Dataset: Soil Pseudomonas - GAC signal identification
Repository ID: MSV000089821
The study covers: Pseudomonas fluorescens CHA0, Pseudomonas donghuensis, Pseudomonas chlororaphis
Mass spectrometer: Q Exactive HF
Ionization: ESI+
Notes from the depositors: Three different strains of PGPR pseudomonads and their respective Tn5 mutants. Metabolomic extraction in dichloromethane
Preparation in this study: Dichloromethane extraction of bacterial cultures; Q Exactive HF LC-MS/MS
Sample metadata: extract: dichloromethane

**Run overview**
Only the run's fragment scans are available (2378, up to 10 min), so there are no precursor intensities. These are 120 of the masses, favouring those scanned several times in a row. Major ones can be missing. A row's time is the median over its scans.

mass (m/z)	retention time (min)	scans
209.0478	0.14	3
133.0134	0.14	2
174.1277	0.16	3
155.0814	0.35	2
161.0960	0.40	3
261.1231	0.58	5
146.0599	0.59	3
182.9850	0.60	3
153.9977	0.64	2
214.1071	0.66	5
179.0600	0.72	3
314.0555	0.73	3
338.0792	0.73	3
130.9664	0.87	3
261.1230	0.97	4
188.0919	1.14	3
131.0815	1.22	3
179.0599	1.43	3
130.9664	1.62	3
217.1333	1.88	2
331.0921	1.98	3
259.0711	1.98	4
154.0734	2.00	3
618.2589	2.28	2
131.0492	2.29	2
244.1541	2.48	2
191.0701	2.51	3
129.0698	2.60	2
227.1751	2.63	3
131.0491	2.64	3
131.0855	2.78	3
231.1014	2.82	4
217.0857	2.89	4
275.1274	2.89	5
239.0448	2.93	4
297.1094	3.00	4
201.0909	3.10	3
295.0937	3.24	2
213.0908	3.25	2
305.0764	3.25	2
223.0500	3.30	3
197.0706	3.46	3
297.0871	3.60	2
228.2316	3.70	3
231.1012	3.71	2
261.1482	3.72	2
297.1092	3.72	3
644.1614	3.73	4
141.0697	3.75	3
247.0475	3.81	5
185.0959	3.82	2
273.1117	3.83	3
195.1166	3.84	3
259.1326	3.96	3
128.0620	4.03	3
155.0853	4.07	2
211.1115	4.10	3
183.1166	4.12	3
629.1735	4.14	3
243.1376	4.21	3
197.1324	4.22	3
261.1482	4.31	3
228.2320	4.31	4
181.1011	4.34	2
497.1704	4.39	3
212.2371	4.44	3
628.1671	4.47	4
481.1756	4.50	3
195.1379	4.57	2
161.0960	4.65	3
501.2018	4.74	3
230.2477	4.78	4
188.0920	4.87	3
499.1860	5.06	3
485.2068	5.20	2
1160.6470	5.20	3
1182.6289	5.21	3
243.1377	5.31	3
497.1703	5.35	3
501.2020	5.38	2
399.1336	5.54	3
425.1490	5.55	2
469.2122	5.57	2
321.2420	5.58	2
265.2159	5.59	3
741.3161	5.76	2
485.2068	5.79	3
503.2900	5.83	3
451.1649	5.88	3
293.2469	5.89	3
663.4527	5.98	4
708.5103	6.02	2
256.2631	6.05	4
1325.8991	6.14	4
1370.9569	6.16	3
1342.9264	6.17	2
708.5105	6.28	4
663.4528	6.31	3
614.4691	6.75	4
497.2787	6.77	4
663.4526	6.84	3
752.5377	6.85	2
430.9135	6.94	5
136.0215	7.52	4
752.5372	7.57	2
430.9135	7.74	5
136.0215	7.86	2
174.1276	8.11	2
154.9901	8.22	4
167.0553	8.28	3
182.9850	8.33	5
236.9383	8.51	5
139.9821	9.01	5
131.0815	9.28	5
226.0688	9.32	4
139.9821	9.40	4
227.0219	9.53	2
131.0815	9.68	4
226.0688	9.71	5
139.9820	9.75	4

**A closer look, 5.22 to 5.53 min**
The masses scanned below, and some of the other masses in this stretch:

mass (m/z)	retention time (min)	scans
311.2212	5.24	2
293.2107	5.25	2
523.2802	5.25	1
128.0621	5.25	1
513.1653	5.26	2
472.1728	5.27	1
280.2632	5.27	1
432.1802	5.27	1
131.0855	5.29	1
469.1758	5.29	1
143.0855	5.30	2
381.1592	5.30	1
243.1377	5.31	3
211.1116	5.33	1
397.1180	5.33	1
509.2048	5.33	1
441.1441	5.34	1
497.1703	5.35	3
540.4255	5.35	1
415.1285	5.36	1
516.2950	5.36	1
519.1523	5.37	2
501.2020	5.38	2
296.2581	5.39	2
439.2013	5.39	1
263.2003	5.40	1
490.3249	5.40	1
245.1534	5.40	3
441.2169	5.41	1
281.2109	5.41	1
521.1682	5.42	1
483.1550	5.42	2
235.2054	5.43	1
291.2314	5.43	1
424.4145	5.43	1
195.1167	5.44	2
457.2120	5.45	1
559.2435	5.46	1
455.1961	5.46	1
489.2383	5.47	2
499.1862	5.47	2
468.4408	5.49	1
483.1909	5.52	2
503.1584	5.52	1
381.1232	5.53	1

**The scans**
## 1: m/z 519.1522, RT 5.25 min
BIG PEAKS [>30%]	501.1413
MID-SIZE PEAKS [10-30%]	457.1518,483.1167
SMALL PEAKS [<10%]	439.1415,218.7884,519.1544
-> Tentative composition C29H24N2NaO6+. This ion alone may not settle the call.
Peaks: 439.1415 = C28H20N2NaO2+ (CH4O4 lost); 457.1518 = C28H22N2NaO3+ (CH2O3 lost); 501.1413 = C29H22N2NaO5+ (H2O lost); 519.1544 = C29H24N2NaO6+ precursor

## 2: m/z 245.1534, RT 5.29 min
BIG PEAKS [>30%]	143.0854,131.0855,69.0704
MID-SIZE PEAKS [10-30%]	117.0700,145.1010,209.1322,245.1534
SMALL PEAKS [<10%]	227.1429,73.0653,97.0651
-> Ion formula C16H21O2+; adduct and structure open.
Peaks: 69.0704 = C5H9+; 73.0653 = C4H9O+; 97.0651 = C6H9O+; 117.0700 = C9H9+; 131.0855 = C10H11+; 143.0854 = C11H11+; 145.1010 = C11H13+; 209.1322 = C16H17+ (2 H2O lost); 227.1429 = C16H19O+ (H2O lost); 245.1534 = C16H21O2+ precursor

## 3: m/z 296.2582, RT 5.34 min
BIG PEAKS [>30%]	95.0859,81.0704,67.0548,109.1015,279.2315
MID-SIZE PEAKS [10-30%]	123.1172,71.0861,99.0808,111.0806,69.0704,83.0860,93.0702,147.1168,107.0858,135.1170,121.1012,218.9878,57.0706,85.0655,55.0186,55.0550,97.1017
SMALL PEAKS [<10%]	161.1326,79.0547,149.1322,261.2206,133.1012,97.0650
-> Ion formula C18H34NO2+; adduct and structure open.
Peaks: 55.0186 = C3H3O+; 55.0550 = C4H7+; 57.0706 = C4H9+; 67.0548 = C5H7+; 69.0704 = C5H9+; 71.0861 = C5H11+; 79.0547 = C6H7+; 81.0704 = C6H9+; 83.0860 = C6H11+; 85.0655 = C5H9O+; 93.0702 = C7H9+; 95.0859 = C7H11+; 97.0650 = C6H9O+; 97.1017 = C7H13+; 99.0808 = C6H11O+; 107.0858 = C8H11+; 109.1015 = C8H13+; 111.0806 = C7H11O+; 121.1012 = C9H13+; 123.1172 = C9H15+; 133.1012 = C10H13+; 135.1170 = C10H15+; 147.1168 = C11H15+; 149.1322 = C11H17+; 161.1326 = C12H17+; 279.2315 = C18H31O2+ (NH3 lost)

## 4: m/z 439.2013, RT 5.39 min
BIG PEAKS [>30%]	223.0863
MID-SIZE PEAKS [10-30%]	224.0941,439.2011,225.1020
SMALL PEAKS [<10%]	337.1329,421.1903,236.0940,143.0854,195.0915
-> Tentative composition C28H27N2O3+.
Peaks: 223.0863 = C14H11N2O+; 224.0941 = C14H12N2O+•; 225.1020 = C14H13N2O+; 421.1903 = C28H25N2O2+ (H2O lost); 439.2011 = C28H27N2O3+ precursor

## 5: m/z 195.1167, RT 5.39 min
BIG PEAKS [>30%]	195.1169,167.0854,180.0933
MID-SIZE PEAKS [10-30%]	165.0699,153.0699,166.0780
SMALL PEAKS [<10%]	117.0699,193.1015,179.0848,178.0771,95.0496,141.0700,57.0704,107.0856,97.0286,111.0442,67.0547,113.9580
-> Ion formula C15H15+; adduct and structure open.
Peaks: 57.0704 = C4H9+; 107.0856 = C8H11+ (C7H4 lost); 117.0699 = C9H9+ (C6H6 lost); 141.0700 = C11H9+ (C4H6 lost); 153.0699 = C12H9+ (C3H6 lost); 165.0699 = C13H9+ (C2H6 lost); 166.0780 = C13H10+•; 167.0854 = C13H11+ (C2H4 lost); 179.0848 = C14H11+ (CH4 lost); 180.0933 = C14H12+•; 195.1169 = C15H15+ precursor

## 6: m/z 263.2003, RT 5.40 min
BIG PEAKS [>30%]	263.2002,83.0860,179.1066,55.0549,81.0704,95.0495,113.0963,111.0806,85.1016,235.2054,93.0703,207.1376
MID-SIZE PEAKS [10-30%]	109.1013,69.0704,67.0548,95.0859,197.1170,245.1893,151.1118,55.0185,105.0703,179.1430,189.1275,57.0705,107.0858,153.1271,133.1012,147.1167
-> Ion formula C17H27O2+; adduct and structure open.
Peaks: 55.0185 = C3H3O+; 55.0549 = C4H7+; 57.0705 = C4H9+; 67.0548 = C5H7+; 69.0704 = C5H9+; 81.0704 = C6H9+; 83.0860 = C6H11+; 85.1016 = C6H13+; 93.0703 = C7H9+; 95.0495 = C6H7O+; 95.0859 = C7H11+; 105.0703 = C8H9+; 107.0858 = C8H11+; 109.1013 = C8H13+; 111.0806 = C7H11O+; 113.0963 = C7H13O+; 133.1012 = C10H13+; 147.1167 = C11H15+; 151.1118 = C10H15O+; 153.1271 = C10H17O+; 179.1066 = C11H15O2+ (C6H12 lost); 179.1430 = C12H19O+ (C5H8O lost); 189.1275 = C13H17O+ (C4H10O lost); 207.1376 = C13H19O2+ (C4H8 lost); 235.2054 = C16H27O+ (CO lost); 245.1893 = C17H25O+ (H2O lost); 263.2002 = C17H27O2+ precursor

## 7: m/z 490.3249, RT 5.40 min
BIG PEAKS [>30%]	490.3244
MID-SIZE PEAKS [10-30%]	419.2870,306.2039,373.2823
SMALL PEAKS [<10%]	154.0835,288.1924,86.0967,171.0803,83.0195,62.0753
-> Likely formula C25H45N3O5 ([M+Na]+, ion C25H45N3NaO5+).
Peaks: 86.0967 = C5H12N+; 154.0835 = C6H13NNaO2+; 171.0803 = C12H11O+; 288.1924 = C13H26N3O4+; 306.2039 = C16H29NNaO3+; 373.2823 = C21H38N2NaO2+; 490.3244 = C25H45N3NaO5+ precursor

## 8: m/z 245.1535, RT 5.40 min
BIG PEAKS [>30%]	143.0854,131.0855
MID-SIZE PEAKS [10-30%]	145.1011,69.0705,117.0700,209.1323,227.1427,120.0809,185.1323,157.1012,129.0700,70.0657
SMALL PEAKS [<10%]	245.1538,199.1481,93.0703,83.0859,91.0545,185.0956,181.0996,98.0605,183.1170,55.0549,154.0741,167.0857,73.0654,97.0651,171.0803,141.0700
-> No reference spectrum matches. No confident formula. Neutral losses: H2O to 227.1427, 2 H2O to 209.1323, C2H4O2 to 185.1323. Low-mass fragments fit 157.1012 C12H13+, 145.1011 C11H13+, 143.0854 C11H11+, 131.0855 C10H11+, 129.0700 C10H9+, 117.0700 C9H9+, 93.0703 C7H9+, 91.0545 C7H7+, 83.0859 C6H11+.

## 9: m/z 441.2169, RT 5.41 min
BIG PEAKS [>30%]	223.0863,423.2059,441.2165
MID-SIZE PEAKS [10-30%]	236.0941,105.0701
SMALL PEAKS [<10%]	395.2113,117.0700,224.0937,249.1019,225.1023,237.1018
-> Likely formula C28H28N2O3 ([M+H]+, ion C28H29N2O3+).
Peaks: 105.0701 = C8H9+; 117.0700 = C9H9+; 223.0863 = C14H11N2O+; 236.0941 = C15H12N2O+•; 395.2113 = C27H27N2O+ (CH2O2 lost); 441.2165 = C28H29N2O3+ precursor

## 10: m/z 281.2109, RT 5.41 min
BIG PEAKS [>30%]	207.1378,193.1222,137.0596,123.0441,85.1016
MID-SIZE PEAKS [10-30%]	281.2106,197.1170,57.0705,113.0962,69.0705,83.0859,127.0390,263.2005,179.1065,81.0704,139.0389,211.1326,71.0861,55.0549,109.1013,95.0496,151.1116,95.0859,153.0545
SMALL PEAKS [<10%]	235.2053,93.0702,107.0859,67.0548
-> Ion formula C17H29O3+; adduct and structure open.
Peaks: 55.0549 = C4H7+; 57.0705 = C4H9+; 67.0548 = C5H7+; 69.0705 = C5H9+; 71.0861 = C5H11+; 81.0704 = C6H9+; 83.0859 = C6H11+; 85.1016 = C6H13+; 93.0702 = C7H9+; 95.0496 = C6H7O+; 95.0859 = C7H11+; 107.0859 = C8H11+; 109.1013 = C8H13+; 113.0962 = C7H13O+; 123.0441 = C7H7O2+; 127.0390 = C6H7O3+; 137.0596 = C8H9O2+; 139.0389 = C7H7O3+; 151.1116 = C10H15O+; 153.0545 = C8H9O3+; 179.1065 = C11H15O2+; 193.1222 = C12H17O2+ (C5H12O lost); 197.1170 = C11H17O3+ (C6H12 lost); 207.1378 = C13H19O2+ (C4H10O lost); 211.1326 = C12H19O3+ (C5H10 lost); 235.2053 = C16H27O+ (CH2O2 lost); 263.2005 = C17H27O2+ (H2O lost); 281.2106 = C17H29O3+ precursor

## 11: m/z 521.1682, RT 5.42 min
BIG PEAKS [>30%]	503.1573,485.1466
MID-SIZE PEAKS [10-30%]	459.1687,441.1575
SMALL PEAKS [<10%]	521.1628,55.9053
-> Tentative composition C29H26N2NaO6+. This ion alone may not settle the call.
Peaks: 441.1575 = C28H22N2NaO2+ (CH4O4 lost); 459.1687 = C28H24N2NaO3+ (CH2O3 lost); 503.1573 = C29H24N2NaO5+ (H2O lost); 521.1628 = C29H26N2NaO6+ precursor

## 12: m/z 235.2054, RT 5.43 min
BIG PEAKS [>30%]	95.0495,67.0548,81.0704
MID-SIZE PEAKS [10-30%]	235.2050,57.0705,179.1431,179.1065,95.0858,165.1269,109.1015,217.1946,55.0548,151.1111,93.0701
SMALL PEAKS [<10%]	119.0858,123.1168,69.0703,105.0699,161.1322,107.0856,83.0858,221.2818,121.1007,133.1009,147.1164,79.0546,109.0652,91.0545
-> Ion formula C16H27O+; adduct and structure open.
Peaks: 55.0548 = C4H7+; 57.0705 = C4H9+; 67.0548 = C5H7+; 69.0703 = C5H9+; 79.0546 = C6H7+; 81.0704 = C6H9+; 83.0858 = C6H11+; 91.0545 = C7H7+; 93.0701 = C7H9+; 95.0495 = C6H7O+; 95.0858 = C7H11+; 105.0699 = C8H9+; 107.0856 = C8H11+; 109.0652 = C7H9O+; 109.1015 = C8H13+; 119.0858 = C9H11+; 121.1007 = C9H13+; 123.1168 = C9H15+; 133.1009 = C10H13+; 147.1164 = C11H15+ (C5H12O lost); 151.1111 = C10H15O+ (C6H12 lost); 161.1322 = C12H17+ (C4H10O lost); 165.1269 = C11H17O+ (C5H10 lost); 179.1431 = C12H19O+ (C4H8 lost); 217.1946 = C16H25+ (H2O lost); 235.2050 = C16H27O+ precursor

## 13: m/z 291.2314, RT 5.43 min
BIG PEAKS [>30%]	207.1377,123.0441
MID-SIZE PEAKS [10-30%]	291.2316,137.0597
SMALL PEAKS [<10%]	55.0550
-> Ion formula C19H31O2+; adduct and structure open.
Peaks: 55.0550 = C4H7+; 123.0441 = C7H7O2+; 137.0597 = C8H9O2+; 207.1377 = C13H19O2+ (C6H12 lost); 291.2316 = C19H31O2+ precursor

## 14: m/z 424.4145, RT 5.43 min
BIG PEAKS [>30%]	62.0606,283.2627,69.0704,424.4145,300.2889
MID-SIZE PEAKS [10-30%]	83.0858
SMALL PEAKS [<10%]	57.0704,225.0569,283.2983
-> Likely formula C27H53NO2 ([M+H]+, ion C27H54NO2+). Class: Fatty Acyls.
Peaks: 57.0704 = C4H9+; 62.0606 = C2H8NO+; 69.0704 = C5H9+; 83.0858 = C6H11+; 283.2627 = C18H35O2+; 424.4145 = C27H54NO2+ precursor
Ranked candidates for C27H53NO2 [M+H]+: CCCCCCCCCCCCCCCC(=O)OCCN1C(C)(C)CCCC1(C)C (in silico), p=0.19; something else, p=0.81

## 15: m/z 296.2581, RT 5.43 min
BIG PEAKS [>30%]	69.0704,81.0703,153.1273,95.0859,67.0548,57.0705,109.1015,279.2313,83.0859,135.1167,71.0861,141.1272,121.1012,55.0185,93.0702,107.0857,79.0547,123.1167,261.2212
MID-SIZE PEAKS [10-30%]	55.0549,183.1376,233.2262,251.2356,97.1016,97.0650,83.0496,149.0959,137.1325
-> Ion formula C18H34NO2+; adduct and structure open.
Peaks: 55.0185 = C3H3O+; 55.0549 = C4H7+; 57.0705 = C4H9+; 67.0548 = C5H7+; 69.0704 = C5H9+; 71.0861 = C5H11+; 79.0547 = C6H7+; 81.0703 = C6H9+; 83.0496 = C5H7O+; 83.0859 = C6H11+; 93.0702 = C7H9+; 95.0859 = C7H11+; 97.0650 = C6H9O+; 97.1016 = C7H13+; 107.0857 = C8H11+; 109.1015 = C8H13+; 121.1012 = C9H13+; 123.1167 = C9H15+; 135.1167 = C10H15+; 137.1325 = C10H17+; 141.1272 = C9H17O+; 149.0959 = C10H13O+; 153.1273 = C10H17O+; 183.1376 = C11H19O2+; 233.2262 = C17H29+ (CH5NO2 lost); 261.2212 = C18H29O+ (H2O + NH3 lost); 279.2313 = C18H31O2+ (NH3 lost)

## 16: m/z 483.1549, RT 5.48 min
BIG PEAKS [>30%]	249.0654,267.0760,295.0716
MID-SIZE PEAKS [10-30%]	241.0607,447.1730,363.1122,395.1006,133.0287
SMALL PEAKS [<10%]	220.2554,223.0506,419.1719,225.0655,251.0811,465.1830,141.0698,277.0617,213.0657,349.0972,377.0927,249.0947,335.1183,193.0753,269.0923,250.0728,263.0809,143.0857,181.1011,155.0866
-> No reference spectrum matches. Tentative formulas, best first: C28H23N2O6+, score 0.18. Low-mass fragments fit 141.0698 C11H9+.

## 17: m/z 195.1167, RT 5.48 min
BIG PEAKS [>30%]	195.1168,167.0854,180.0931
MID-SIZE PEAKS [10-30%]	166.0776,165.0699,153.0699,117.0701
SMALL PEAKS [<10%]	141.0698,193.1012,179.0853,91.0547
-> Ion formula C15H15+; adduct and structure open.
Peaks: 117.0701 = C9H9+ (C6H6 lost); 141.0698 = C11H9+ (C4H6 lost); 153.0699 = C12H9+ (C3H6 lost); 165.0699 = C13H9+ (C2H6 lost); 166.0776 = C13H10+•; 167.0854 = C13H11+ (C2H4 lost); 179.0853 = C14H11+ (CH4 lost); 180.0931 = C14H12+•; 195.1168 = C15H15+ precursor

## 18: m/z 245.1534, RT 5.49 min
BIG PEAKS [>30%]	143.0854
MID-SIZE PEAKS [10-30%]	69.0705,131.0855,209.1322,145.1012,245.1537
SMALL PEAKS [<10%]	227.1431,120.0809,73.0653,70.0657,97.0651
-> Ion formula C16H21O2+; adduct and structure open.
Peaks: 69.0705 = C5H9+; 73.0653 = C4H9O+; 97.0651 = C6H9O+; 131.0855 = C10H11+; 143.0854 = C11H11+; 145.1012 = C11H13+; 209.1322 = C16H17+ (2 H2O lost); 227.1431 = C16H19O+ (H2O lost); 245.1537 = C16H21O2+ precursor

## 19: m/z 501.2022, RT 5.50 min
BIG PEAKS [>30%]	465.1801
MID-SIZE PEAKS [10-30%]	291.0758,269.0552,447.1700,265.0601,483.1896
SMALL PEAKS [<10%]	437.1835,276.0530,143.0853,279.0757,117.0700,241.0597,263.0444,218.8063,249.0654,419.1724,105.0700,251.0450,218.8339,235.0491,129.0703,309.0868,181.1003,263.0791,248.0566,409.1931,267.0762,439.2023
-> Tentative composition C29H29N2O6+. This scan alone may not settle the call.
Peaks: 105.0700 = C8H9+; 117.0700 = C9H9+; 129.0703 = C10H9+; 143.0853 = C11H11+; 249.0654 = C15H9N2O2+; 265.0601 = C15H9N2O3+; 269.0552 = C14H9N2O4+; 291.0758 = C17H11N2O3+; 447.1700 = C29H23N2O3+ (3 H2O lost); 465.1801 = C29H25N2O4+ (2 H2O lost)

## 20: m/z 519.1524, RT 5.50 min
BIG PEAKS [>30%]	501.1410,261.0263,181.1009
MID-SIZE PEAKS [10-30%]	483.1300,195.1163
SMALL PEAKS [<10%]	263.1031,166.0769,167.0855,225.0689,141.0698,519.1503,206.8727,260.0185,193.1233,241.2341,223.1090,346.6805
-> Tentative composition C29H24N2NaO6+. This ion alone may not settle the call.
Peaks: 141.0698 = C11H9+; 167.0855 = C13H11+; 181.1009 = C14H13+; 195.1163 = C15H15+; 261.0263 = C12H7NO6+•; 263.1031 = C13H15N2O4+; 519.1503 = C29H24N2NaO6+ precursor

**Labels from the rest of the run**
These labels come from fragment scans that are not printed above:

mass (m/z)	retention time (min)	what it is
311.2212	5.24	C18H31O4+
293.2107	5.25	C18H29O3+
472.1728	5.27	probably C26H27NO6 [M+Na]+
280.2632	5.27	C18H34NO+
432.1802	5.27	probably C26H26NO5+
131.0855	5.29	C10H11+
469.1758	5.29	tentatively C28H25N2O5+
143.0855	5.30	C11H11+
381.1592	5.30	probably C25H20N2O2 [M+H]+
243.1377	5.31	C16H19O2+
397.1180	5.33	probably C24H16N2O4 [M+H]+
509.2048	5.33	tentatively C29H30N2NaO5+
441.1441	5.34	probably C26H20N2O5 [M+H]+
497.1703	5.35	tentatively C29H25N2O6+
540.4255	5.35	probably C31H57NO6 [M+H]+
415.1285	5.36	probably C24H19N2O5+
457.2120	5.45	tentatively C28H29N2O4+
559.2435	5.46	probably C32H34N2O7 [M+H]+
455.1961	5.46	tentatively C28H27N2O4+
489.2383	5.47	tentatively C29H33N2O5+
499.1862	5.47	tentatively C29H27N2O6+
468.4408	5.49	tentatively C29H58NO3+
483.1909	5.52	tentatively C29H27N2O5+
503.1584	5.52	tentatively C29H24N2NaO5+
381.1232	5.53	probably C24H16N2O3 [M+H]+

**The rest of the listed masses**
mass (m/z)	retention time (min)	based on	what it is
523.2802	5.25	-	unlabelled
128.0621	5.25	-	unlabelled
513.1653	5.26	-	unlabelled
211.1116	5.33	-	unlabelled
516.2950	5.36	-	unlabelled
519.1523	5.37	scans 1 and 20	tentatively C29H24N2NaO6+
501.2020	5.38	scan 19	tentatively C29H29N2O6+
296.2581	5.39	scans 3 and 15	C18H34NO2+
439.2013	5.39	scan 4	tentatively C28H27N2O3+
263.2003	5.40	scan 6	C17H27O2+
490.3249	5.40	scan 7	probably C25H45N3O5 [M+Na]+
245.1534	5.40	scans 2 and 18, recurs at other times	C16H21O2+ (perhaps background, or a peak's tail)
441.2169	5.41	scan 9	probably C28H28N2O3 [M+H]+
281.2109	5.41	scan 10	C17H29O3+
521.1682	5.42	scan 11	tentatively C29H26N2NaO6+
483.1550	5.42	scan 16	unlabelled
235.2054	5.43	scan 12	C16H27O+
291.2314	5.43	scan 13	C19H31O2+
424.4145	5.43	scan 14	probably C27H53NO2 [M+H]+
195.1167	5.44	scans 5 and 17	C15H15+